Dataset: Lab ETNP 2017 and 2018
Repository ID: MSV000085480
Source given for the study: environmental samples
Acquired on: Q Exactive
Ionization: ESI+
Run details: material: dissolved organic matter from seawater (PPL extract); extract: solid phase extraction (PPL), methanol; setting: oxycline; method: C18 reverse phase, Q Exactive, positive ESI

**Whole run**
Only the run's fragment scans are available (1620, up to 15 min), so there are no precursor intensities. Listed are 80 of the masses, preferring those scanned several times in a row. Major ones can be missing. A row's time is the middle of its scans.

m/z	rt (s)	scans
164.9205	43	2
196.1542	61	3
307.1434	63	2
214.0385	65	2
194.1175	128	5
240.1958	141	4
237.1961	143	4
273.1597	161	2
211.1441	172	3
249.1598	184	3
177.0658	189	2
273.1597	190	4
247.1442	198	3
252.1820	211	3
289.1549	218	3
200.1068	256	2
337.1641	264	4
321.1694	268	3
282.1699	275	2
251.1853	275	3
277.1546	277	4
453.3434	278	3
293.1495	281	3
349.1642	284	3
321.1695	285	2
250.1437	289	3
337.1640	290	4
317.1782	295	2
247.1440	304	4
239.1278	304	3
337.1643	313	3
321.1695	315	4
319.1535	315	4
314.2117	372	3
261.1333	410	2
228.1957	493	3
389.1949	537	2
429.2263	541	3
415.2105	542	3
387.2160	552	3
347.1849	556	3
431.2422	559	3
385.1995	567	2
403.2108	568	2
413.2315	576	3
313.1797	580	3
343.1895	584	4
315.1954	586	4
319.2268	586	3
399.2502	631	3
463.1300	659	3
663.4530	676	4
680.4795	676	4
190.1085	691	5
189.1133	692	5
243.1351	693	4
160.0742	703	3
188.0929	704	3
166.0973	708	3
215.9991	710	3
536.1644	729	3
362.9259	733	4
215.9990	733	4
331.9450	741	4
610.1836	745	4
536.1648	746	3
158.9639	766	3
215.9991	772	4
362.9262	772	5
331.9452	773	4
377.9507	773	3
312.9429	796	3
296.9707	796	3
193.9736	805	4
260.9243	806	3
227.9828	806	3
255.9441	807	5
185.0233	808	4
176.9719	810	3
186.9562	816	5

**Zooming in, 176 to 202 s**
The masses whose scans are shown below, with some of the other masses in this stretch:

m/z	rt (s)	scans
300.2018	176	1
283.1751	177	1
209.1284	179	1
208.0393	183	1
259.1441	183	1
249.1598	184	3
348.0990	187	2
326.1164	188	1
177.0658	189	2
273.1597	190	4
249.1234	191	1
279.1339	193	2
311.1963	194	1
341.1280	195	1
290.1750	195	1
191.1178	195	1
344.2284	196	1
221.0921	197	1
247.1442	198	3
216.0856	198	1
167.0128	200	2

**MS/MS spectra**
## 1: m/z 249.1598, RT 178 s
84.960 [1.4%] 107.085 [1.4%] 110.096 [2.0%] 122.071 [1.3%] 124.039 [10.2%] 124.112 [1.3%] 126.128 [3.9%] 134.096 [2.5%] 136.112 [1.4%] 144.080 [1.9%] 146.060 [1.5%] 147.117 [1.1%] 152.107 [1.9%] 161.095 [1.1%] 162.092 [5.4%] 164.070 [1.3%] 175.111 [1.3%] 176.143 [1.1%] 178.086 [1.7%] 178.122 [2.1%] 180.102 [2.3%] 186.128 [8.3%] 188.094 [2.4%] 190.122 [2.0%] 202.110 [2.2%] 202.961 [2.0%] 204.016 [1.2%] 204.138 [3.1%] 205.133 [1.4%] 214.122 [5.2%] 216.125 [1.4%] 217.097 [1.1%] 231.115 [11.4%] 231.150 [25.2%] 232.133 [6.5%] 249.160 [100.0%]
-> C14H21N2O2+; most likely C14H20N2O2 as [M+H]+. No structure assigned. Confidence 0.82.
Peaks:
  107.085: C8H11+
  110.096: C7H12N+
  124.039: C6H6NO2+
  124.112: C8H14N+
  126.128: C8H16N+
  134.096: C9H12N+
  136.112: C9H14N+
  144.080: C10H10N+
  146.060: C9H8NO+
  147.117: C11H15+
  152.107: C9H14NO+ (C5H7NO lost)
  161.095: C11H13O+ (C3H8N2O lost)
  162.092: C10H12NO+ (C4H9NO lost)
  164.070: C9H10NO2+ (C5H11N lost)
  175.111: C12H15O+ (C2H6N2O lost)
  176.143: C12H18N+ (C2H3NO2 lost)
  178.086: C10H12NO2+ (C4H9N lost)
  178.122: C11H16NO+ (C3H5NO lost)
  180.102: C10H14NO2+ (C4H7N lost)
  186.128: C13H16N+ (CH5NO2 lost)
  190.122: C12H16NO+ (C2H5NO lost)
  204.138: C13H18NO+ (CH3NO lost)
  205.133: C12H17N2O+ (C2H4O lost)
  214.122: C14H16NO+ (H2O + NH3 lost)
  231.150: C14H19N2O+ (H2O lost)
  232.133: C14H18NO2+ (NH3 lost)
  249.160: precursor

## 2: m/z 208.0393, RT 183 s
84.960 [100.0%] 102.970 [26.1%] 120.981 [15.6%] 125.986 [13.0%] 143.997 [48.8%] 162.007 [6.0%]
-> Probably not a sample metabolite as such: calcium adduct ion, CaC7H10N3O2+. Confidence 0.80.

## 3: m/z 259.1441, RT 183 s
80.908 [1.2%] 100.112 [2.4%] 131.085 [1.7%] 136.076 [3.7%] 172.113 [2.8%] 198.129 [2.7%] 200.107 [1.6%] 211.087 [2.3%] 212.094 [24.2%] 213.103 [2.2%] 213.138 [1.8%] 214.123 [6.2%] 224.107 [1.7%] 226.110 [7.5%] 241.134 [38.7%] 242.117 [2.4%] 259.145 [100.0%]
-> C15H19N2O2+; most likely C15H18N2O2 as [M+H]+. No structure assigned. Confidence 0.83.
Peaks:
  100.112: C6H14N+
  131.085: C10H11+
  136.076: C8H10NO+
  172.113: C12H14N+ (C3H5NO2 lost)
  200.107: C13H14NO+ (C2H5NO lost)
  211.087: C13H11N2O+
  212.094: C13H12N2O+•
  213.103: C13H13N2O+ (C2H6O lost)
  213.138: C14H17N2+ (CH2O2 lost)
  214.123: C14H16NO+ (CH3NO lost)
  224.107: C15H14NO+ (H2O + NH3 lost)
  226.110: C14H14N2O+•
  241.134: C15H17N2O+ (H2O lost)
  242.117: C15H16NO2+ (NH3 lost)
  259.145: precursor

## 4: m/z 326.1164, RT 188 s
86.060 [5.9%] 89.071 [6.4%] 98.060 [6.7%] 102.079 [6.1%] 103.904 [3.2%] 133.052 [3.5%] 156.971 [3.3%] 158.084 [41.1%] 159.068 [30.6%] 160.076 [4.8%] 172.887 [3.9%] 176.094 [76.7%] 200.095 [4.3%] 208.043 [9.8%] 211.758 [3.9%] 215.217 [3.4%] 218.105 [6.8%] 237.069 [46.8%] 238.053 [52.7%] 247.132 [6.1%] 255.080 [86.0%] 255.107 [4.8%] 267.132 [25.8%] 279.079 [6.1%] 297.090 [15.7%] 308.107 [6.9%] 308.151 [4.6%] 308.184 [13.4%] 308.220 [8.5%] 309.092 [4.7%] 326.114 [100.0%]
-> Candidate ion formulas, none certain: C14H20N3O4S+, score 0.90. The first would be C14H19N3O4S as [M+H]+. Assuming C14H20N3O4S+: assigned product ions: 308.107 C14H18N3O3S+, 297.090 C13H17N2O4S+, 279.079 C13H15N2O3S+, 255.080 C11H15N2O3S+, 238.053 C11H12NO3S+, 237.069 C11H13N2O2S+, 208.043 C10H10NO2S+, 160.076 C10H10NO+, 98.060 C5H8NO+, 89.071 C3H9N2O+, 86.060 C4H8NO+.

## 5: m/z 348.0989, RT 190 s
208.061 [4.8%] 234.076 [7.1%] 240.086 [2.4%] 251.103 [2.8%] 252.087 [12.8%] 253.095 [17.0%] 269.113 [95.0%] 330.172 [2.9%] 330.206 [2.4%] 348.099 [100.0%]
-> C14H19N3NaO4S+; most likely C14H19N3O4S as [M+Na]+. No structure assigned. Another ion of the same compound would help confirm this. Confidence 0.72.
Peaks:
  208.061: C10H10NO4+
  253.095: C13H14N2NaO2+ (CH5NO2S lost)
  269.113: C13H16N3NaO2+•
  348.099: precursor

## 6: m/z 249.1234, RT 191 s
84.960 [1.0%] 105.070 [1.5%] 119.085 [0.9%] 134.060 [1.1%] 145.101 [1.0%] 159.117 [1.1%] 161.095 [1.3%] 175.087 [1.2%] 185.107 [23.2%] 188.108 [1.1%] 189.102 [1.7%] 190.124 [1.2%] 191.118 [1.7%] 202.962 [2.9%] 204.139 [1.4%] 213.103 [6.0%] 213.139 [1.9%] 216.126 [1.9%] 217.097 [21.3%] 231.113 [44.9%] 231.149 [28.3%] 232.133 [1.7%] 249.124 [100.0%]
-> C13H17N2O3+; most likely C13H16N2O3 as [M+H]+. No structure assigned. Confidence 0.75.
Peaks:
  185.107: C12H13N2+ (CH2O2 + H2O lost)
  213.103: C13H13N2O+ (2 H2O lost)
  217.097: C12H13N2O2+ (CH4O lost)
  231.113: C13H15N2O2+ (H2O lost)
  249.124: precursor

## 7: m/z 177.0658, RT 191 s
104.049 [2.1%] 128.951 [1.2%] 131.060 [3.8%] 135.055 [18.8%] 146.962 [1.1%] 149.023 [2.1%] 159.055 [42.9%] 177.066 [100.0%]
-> C9H9N2O2+; most likely C9H8N2O2 as [M+H]+. No structure assigned. Confidence 0.92.
Peaks:
  104.049: C7H6N+ (C2H3NO2 lost)
  131.060: C8H7N2+ (CH2O2 lost)
  135.055: C7H7N2O+ (C2H2O lost)
  159.055: C9H7N2O+ (H2O lost)
  177.066: precursor

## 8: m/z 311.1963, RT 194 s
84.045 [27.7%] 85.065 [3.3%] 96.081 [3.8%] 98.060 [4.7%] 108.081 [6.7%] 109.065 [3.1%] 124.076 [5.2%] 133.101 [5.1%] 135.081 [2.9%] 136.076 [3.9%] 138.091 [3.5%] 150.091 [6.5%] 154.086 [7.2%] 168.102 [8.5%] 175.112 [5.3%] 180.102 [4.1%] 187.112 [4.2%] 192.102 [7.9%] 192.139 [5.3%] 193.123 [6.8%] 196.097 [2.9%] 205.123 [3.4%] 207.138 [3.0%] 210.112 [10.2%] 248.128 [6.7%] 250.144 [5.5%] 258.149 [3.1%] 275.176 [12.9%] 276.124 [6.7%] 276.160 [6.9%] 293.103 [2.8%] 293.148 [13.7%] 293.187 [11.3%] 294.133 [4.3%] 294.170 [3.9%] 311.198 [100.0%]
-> Ion formula probably C16H27N2O4+. Confidence 0.79.
Peaks:
  84.045: C4H6NO+
  85.065: C5H9O+
  96.081: C6H10N+
  98.060: C5H8NO+
  108.081: C7H10N+
  109.065: C7H9O+
  124.076: C7H10NO+
  133.101: C10H13+
  135.081: C9H11O+
  136.076: C8H10NO+
  138.091: C8H12NO+
  150.091: C9H12NO+
  154.086: C8H12NO2+
  168.102: C9H14NO2+
  175.112: C12H15O+
  180.102: C10H14NO2+
  187.112: C13H15O+
  192.102: C11H14NO2+
  192.139: C12H18NO+
  193.123: C12H17O2+
  196.097: C10H14NO3+
  205.123: C13H17O2+
  207.138: C13H19O2+
  210.112: C11H16NO3+
  248.128: C14H18NO3+
  250.144: C14H20NO3+ (C2H7NO lost)
  258.149: C16H20NO2+ (2 H2O + NH3 lost)
  275.176: C16H23N2O2+ (2 H2O lost)
  276.160: C16H22NO3+ (H2O + NH3 lost)
  293.187: C16H25N2O3+ (H2O lost)
  294.170: C16H24NO4+ (NH3 lost)
  311.198: precursor

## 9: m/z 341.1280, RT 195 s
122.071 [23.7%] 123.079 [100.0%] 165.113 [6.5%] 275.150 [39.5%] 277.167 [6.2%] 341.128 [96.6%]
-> Candidate ion formulas, none certain: C14H21N4O4S+, score 0.14. Low-mass fragments fit 122.071 C6H8N3+.

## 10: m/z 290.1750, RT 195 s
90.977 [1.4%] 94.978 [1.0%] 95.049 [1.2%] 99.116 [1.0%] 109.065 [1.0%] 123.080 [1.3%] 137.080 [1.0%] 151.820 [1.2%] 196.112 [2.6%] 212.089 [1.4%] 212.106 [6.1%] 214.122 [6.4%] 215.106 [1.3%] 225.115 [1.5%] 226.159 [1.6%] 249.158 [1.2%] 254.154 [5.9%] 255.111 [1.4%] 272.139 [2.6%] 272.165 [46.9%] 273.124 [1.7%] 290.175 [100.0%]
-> Ion formula C17H24NO3+; adduct and structure open. Confidence 1.00.
Peaks:
  196.112: C14H14N+
  212.106: C14H14NO+
  214.122: C14H16NO+ (C3H8O2 lost)
  254.154: C17H20NO+ (2 H2O lost)
  272.165: C17H22NO2+ (H2O lost)
  290.175: precursor

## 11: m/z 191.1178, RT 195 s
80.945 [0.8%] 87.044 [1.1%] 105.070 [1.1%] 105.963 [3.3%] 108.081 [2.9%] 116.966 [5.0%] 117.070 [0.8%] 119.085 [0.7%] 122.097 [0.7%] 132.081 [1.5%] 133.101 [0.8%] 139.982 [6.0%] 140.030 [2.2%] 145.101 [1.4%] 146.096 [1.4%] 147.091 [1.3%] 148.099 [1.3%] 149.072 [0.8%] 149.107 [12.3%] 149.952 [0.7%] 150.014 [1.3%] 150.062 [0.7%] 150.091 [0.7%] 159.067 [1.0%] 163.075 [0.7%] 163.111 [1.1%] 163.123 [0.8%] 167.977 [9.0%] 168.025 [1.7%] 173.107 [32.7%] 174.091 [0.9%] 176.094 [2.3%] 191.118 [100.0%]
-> Ion formula probably C11H15N2O+. Confidence 0.67.
Peaks:
  108.081: C7H10N+ (C4H5NO lost)
  132.081: C9H10N+ (C2H5NO lost)
  146.096: C10H12N+ (CH3NO lost)
  147.091: C9H11N2+ (C2H4O lost)
  149.107: C9H13N2+ (C2H2O lost)
  173.107: C11H13N2+ (H2O lost)
  191.118: precursor

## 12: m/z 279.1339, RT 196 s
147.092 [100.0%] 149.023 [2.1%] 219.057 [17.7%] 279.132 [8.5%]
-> [M+H]+ of C14H18N2O4, probably alpha-ribazole, Cc1cc2ncn(C3OC(CO)C(O)C3O)c2cc1C. Confidence 0.79. Class: Nucleoside and nucleotide analogues.
Candidates for C14H18N2O4 [M+H]+, with the chance of each:
  alpha-ribazole, Cc1cc2ncn(C3OC(CO)C(O)C3O)c2cc1C, p=79%
  something else, p=21%
Peaks:
  147.092: C9H11N2+
  279.132: precursor

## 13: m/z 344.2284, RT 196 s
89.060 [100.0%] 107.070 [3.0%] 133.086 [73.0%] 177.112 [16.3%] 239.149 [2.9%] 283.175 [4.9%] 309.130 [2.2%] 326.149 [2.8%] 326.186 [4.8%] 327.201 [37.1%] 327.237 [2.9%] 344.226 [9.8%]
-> Best structure, with high confidence: heptaethylene glycol, OCCOCCOCCOCCOCCOCCOCCO (C14H30O8, [M+NH4]+). Confidence 0.95. Class: Organooxygen compounds.
Candidates for C14H30O8 [M+NH4]+, with the chance of each:
  heptaethylene glycol, OCCOCCOCCOCCOCCOCCOCCO, p=95%
  something else, p=5%
Peaks:
  89.060: C4H9O2+
  133.086: C6H13O3+
  177.112: C8H17O4+
  283.175: C12H27O7+ (C2H7NO lost)
  327.201: C14H31O8+ (NH3 lost)
  344.226: precursor

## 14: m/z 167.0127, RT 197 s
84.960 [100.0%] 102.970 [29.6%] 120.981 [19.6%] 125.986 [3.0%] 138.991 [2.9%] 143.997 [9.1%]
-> Likely inorganic or metal-containing ion. Confidence 0.80.

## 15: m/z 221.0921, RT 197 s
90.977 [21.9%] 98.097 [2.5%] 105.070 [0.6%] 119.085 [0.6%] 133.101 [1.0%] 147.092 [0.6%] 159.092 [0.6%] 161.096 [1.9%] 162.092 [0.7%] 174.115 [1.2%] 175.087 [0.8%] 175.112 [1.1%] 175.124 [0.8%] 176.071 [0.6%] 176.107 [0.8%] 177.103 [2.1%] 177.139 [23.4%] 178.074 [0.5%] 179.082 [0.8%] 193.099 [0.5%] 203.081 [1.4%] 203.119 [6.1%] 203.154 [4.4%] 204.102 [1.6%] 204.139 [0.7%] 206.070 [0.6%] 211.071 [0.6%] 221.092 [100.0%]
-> Ion formula probably C11H13N2O3+. The call may need more than this one scan.

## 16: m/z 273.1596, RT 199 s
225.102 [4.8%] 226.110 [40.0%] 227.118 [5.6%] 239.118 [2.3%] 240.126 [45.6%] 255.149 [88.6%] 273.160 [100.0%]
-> C16H21N2O2+; most likely C16H20N2O2 as [M+H]+. No structure assigned. Confidence 0.96.
Peaks:
  225.102: C14H13N2O+
  226.110: C14H14N2O+•
  227.118: C14H15N2O+ (C2H6O lost)
  240.126: C15H16N2O+•
  255.149: C16H19N2O+ (H2O lost)
  273.160: precursor

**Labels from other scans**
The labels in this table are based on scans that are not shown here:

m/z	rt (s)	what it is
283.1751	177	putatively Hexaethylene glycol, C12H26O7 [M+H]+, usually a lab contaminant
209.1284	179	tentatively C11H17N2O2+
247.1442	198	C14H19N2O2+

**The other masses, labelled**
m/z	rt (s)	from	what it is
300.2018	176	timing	probably [M+NH4]+ of the molecule that gives 283.1751 (putatively Hexaethylene glycol), usually a lab contaminant
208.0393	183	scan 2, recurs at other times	probably a calcium adduct ion (perhaps background, or a peak's tail)
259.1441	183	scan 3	probably C15H18N2O2 [M+H]+
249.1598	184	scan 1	probably C14H20N2O2 [M+H]+
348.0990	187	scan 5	probably C14H19N3O4S [M+Na]+
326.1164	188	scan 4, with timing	probably [M+H]+ of the molecule that gives 348.0990 (C14H19N3O4S)
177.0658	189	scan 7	probably C9H8N2O2 [M+H]+
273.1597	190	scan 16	probably C16H20N2O2 [M+H]+
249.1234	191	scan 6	probably C13H16N2O3 [M+H]+
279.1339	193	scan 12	likely alpha-ribazole, C14H18N2O4 [M+H]+
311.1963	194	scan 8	tentatively C16H27N2O4+
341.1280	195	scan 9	not assigned
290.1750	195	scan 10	C17H24NO3+
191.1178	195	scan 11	tentatively C11H15N2O+
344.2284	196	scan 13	heptaethylene glycol, C14H30O8 [M+NH4]+, usually a lab contaminant
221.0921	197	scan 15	tentatively C11H13N2O3+
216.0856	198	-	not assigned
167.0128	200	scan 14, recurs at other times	probably an inorganic or metal-containing ion (perhaps background, or a peak's tail)

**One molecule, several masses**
- At 177 s, 2 masses probably come from one molecule, putatively Hexaethylene glycol (C12H26O7), usually a lab contaminant: 283.1751 [M+H]+ and 300.2018 [M+NH4]+.
- At 187 s, 2 masses probably come from one molecule, C14H19N3O4S: 348.0990 [M+Na]+ and 326.1164 [M+H]+.